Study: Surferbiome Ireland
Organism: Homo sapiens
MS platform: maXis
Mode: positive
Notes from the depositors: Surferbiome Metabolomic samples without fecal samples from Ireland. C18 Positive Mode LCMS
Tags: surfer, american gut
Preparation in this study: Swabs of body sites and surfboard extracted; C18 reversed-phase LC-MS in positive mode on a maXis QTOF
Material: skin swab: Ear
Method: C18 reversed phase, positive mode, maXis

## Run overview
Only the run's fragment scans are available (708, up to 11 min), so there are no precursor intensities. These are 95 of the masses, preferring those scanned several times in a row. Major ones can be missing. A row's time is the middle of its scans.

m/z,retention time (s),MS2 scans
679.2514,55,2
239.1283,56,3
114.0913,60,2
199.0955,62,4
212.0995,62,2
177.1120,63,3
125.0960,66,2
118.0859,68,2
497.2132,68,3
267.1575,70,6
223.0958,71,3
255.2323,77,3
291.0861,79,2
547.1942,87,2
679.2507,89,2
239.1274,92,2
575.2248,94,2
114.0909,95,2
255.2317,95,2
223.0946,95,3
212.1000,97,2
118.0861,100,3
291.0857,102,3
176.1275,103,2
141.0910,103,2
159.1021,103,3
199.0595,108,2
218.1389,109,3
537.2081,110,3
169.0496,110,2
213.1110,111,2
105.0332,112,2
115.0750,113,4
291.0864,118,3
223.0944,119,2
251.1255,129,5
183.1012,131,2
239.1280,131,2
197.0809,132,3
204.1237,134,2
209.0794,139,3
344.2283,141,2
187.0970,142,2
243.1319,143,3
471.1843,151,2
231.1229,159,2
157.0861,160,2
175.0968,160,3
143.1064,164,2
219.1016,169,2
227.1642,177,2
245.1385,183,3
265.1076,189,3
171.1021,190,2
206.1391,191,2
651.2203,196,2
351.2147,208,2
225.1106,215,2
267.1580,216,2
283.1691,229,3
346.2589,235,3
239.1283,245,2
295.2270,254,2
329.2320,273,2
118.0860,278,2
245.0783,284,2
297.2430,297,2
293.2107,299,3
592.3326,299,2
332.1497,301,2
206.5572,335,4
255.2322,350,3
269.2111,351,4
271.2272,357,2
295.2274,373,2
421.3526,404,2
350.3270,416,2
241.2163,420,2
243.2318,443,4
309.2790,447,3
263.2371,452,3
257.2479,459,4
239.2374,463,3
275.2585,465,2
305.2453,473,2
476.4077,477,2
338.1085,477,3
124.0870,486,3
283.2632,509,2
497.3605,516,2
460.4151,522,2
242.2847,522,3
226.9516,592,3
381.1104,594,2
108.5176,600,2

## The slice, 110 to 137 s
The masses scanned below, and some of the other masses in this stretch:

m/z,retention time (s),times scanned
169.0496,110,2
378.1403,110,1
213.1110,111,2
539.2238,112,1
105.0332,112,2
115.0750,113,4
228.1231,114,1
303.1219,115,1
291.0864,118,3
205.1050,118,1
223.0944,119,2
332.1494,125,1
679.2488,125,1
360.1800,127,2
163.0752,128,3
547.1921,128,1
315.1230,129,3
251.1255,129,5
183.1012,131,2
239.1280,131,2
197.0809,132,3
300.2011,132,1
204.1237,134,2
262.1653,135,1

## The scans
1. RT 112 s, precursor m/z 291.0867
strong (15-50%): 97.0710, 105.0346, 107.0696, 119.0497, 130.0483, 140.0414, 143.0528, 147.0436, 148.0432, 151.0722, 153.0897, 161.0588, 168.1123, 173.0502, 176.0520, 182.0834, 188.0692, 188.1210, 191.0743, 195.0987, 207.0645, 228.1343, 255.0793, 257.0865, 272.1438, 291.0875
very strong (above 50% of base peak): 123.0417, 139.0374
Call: C15H15O6+; most likely C15H14O6 as [M+H]+. No structure assigned. Much of the strong signal is not assigned to this ion.

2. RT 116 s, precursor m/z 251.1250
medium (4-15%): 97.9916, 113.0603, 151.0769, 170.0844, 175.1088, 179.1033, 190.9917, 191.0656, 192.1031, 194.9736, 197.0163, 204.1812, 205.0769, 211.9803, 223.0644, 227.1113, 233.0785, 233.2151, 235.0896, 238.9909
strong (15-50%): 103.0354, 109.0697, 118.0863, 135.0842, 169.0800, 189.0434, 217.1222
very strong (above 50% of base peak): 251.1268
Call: Best ion formula, uncertain: C12H20NaO4+. A better scan would help confirm this. Much of the strong signal is not assigned to this ion.

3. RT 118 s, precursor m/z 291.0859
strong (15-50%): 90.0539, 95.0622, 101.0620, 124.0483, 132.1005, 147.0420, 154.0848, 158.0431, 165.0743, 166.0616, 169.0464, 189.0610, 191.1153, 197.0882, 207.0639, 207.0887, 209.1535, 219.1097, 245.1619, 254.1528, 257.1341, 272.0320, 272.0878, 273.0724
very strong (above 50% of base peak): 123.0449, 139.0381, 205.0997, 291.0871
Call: Best ion formula, uncertain: C15H15O6+. Much of the strong signal is not assigned to this ion.

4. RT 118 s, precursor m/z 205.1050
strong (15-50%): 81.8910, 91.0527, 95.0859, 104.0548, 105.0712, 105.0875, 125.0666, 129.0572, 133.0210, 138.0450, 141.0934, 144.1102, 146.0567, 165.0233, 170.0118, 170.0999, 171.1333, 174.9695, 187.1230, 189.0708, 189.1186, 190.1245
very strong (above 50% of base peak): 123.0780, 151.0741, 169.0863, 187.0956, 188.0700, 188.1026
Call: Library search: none. No formula scored well. Losses from the precursor: 3 H2O to 151.0741. Small ions: 95.0859 C7H11+.

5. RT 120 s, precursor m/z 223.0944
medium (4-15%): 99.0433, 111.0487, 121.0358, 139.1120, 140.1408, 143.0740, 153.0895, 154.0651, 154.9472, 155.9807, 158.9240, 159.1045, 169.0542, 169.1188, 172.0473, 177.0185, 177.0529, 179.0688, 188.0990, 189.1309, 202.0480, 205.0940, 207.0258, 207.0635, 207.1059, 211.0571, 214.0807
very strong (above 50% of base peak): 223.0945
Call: Best ion formula, uncertain: C10H16NaO4+.

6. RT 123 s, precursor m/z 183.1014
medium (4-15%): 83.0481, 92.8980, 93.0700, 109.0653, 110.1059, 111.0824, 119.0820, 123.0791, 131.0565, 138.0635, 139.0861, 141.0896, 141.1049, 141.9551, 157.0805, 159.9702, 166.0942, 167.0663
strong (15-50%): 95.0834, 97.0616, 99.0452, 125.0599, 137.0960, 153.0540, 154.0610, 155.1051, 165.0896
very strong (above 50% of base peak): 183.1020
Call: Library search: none. No formula scored well. Losses from the precursor: H2O to 165.0896, CO to 155.1051, CH2O2 to 137.0960, C2H4O2 to 123.0791. Small ions: 109.0653 C7H9O+, 93.0700 C7H9+.

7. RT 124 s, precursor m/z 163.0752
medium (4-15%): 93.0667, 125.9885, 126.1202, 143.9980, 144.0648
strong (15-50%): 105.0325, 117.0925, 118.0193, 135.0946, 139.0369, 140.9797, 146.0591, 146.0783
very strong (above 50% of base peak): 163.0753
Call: Ion formula C10H11O2+; adduct and structure open. A better scan would help confirm this. Much of the strong signal is not assigned to this ion.

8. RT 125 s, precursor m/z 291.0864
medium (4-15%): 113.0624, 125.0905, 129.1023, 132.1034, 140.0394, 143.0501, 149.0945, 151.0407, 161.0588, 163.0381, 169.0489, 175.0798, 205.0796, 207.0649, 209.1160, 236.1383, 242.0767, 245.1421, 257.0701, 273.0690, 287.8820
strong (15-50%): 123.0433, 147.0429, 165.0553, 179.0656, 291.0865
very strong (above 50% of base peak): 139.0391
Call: Likely epicatechin, Oc1cc(O)c2c(c1)OC(c1ccc(O)c(O)c1)C(O)C2 (C15H14O6, [M+H]+). Likely class: Flavonoids.
Candidates for C15H14O6 [M+H]+, with the chance of each:
  epicatechin, Oc1cc(O)c2c(c1)OC(c1ccc(O)c(O)c1)C(O)C2: 0.79
  other: 0.21
Peaks:
  123.0433 C7H7O2+ loss of C8H8O4
  139.0391 C7H7O3+ loss of C8H8O3
  143.0501 C10H7O+ loss of C5H8O5
  161.0588 C10H9O2+ loss of C5H6O4
  163.0381 C9H7O3+ loss of C6H8O3
  165.0553 C9H9O3+ loss of C6H6O3
  169.0489 C8H9O4+ loss of C7H6O2
  207.0649 C11H11O4+ loss of C4H4O2
  291.0865 C15H15O6+ precursor

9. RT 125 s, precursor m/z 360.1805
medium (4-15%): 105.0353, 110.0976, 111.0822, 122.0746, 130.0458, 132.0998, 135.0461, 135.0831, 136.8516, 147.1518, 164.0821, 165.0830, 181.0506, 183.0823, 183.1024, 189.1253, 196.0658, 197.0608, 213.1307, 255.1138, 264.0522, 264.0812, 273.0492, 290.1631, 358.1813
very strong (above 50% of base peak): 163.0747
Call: Best ion formula, uncertain: C20H26NO5+.
Peaks:
  163.0747 C10H11O2+ loss of C10H15NO3
  181.0506 C9H9O4+ loss of C11H17NO
  183.1024 C10H15O3+ loss of C10H11NO2
  197.0608 C13H9O2+ loss of C7H17NO3

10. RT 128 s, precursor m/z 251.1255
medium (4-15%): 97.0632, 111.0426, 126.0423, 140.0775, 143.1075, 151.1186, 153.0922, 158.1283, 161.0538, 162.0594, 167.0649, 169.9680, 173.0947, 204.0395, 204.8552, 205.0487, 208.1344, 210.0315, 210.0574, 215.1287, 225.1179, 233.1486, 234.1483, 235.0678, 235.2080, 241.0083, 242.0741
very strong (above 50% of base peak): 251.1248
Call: Best ion formula, uncertain: C12H20NaO4+. A better scan would help confirm this.

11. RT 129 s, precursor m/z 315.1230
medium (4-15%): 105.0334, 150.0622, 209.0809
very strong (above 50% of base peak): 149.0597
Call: C18H19O5+; most likely C18H18O5 as [M+H]+. No structure assigned. A better scan would help confirm this.
Candidates for C18H18O5 [M+H]+, with the chance of each:
  Diethylene glycol dibenzoate, O=C(OCCOCCOC(=O)c1ccccc1)c1ccccc1: 0.14
  other: 0.86
Peaks:
  105.0334 C7H5O+
  149.0597 C9H9O2+ loss of C9H10O3
  209.0809 C11H13O4+ loss of C7H6O

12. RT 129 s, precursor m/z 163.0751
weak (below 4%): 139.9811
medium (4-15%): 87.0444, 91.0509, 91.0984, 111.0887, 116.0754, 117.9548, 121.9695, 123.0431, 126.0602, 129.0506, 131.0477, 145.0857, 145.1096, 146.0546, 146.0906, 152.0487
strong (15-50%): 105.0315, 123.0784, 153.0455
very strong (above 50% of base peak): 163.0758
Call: Best ion formula, uncertain: C10H11O2+. A better scan would help confirm this. Much of the strong signal is not assigned to this ion.

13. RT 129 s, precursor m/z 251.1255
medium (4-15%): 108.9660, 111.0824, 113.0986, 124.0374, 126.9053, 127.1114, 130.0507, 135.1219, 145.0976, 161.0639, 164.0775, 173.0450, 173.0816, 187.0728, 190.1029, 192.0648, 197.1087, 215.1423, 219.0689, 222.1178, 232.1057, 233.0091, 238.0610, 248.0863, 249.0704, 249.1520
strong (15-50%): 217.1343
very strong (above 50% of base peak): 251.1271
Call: Best ion formula, uncertain: C12H20NaO4+. A better scan would help confirm this.

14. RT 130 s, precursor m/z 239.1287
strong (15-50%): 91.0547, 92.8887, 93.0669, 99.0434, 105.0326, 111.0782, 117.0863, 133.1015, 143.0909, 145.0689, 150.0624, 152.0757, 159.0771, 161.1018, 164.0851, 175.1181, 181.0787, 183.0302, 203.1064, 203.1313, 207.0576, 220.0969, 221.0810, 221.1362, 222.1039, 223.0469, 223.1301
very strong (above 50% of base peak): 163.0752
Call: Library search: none. No formula scored well. Losses from the precursor: 2 H2O to 203.1064. Small ions: 133.1015 C10H13+, 91.0547 C7H7+. Possible markers: 91.0547 (benzyl or tropylium).

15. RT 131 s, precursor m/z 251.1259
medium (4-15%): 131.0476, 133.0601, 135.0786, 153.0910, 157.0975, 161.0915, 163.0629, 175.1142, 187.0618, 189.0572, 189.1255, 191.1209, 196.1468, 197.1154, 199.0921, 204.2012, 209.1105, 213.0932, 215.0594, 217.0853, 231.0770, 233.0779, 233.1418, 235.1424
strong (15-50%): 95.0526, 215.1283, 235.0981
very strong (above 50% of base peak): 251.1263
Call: Best ion formula, uncertain: C12H20NaO4+.

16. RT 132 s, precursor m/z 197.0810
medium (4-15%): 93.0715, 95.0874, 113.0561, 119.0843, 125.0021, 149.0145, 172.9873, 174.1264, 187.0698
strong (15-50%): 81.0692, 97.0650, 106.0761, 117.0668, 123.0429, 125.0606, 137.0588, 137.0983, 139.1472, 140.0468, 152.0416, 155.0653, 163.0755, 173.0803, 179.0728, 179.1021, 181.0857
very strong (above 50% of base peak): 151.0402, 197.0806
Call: C10H13O4+; most likely C10H12O4 as [M+H]+. No structure assigned.

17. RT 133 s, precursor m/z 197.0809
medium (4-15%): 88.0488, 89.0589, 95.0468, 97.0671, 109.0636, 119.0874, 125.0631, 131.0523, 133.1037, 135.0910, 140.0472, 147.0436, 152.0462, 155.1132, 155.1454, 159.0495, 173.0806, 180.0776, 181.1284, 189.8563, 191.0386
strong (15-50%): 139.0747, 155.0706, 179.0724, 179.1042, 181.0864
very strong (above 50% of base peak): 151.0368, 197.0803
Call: Ion formula C10H13O4+; adduct and structure open.

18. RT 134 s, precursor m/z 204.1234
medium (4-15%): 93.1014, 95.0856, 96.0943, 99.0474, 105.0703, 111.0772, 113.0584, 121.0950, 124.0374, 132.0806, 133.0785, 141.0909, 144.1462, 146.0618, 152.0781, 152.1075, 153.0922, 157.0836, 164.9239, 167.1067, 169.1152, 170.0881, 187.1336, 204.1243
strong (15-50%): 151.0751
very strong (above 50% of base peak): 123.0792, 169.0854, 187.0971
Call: Ion formula C9H18NO4+; adduct and structure open.
Peaks:
  95.0856 C7H11+ loss of C2H7NO4
  105.0703 C8H9+
  132.0806 C9H10N+
  141.0909 C8H13O2+ loss of CH5NO2
  151.0751 C9H11O2+ loss of 2 H2O + NH3
  169.0854 C9H13O3+ loss of H2O + NH3
  187.0971 C9H15O4+ loss of NH3
  204.1243 C9H18NO4+ precursor

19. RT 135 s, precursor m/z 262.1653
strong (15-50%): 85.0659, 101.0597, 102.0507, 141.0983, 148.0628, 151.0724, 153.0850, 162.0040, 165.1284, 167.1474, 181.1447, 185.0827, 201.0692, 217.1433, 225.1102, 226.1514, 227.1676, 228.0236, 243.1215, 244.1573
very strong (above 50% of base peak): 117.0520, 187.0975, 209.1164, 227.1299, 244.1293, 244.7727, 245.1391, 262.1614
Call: Best ion formula, uncertain: C12H24NO5+. A better scan would help confirm this. Much of the strong signal is not assigned to this ion.

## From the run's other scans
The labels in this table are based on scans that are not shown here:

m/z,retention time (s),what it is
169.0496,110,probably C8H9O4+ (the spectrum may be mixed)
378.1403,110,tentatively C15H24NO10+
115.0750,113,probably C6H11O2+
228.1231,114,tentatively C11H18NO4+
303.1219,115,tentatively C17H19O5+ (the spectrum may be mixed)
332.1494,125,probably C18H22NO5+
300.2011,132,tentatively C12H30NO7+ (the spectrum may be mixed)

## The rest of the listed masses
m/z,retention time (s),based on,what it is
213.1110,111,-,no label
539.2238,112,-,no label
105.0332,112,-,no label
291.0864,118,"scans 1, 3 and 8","likely epicatechin, C15H14O6 [M+H]+"
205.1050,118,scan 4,no label
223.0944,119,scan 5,tentatively C10H16NaO4+
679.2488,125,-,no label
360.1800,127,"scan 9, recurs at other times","tentatively C20H26NO5+ (perhaps background, or a peak's tail)"
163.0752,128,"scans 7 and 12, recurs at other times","probably C10H11O2+ (the spectrum may be mixed) (perhaps background, or a peak's tail)"
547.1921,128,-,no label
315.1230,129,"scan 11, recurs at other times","probably C18H18O5 [M+H]+ (perhaps background, or a peak's tail)"
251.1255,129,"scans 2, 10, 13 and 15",tentatively C12H20NaO4+ (the spectrum may be mixed)
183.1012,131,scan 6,no label
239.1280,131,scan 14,no label
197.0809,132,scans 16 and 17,probably C10H12O4 [M+H]+
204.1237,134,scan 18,C9H18NO4+
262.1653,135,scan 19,tentatively C12H24NO5+ (the spectrum may be mixed)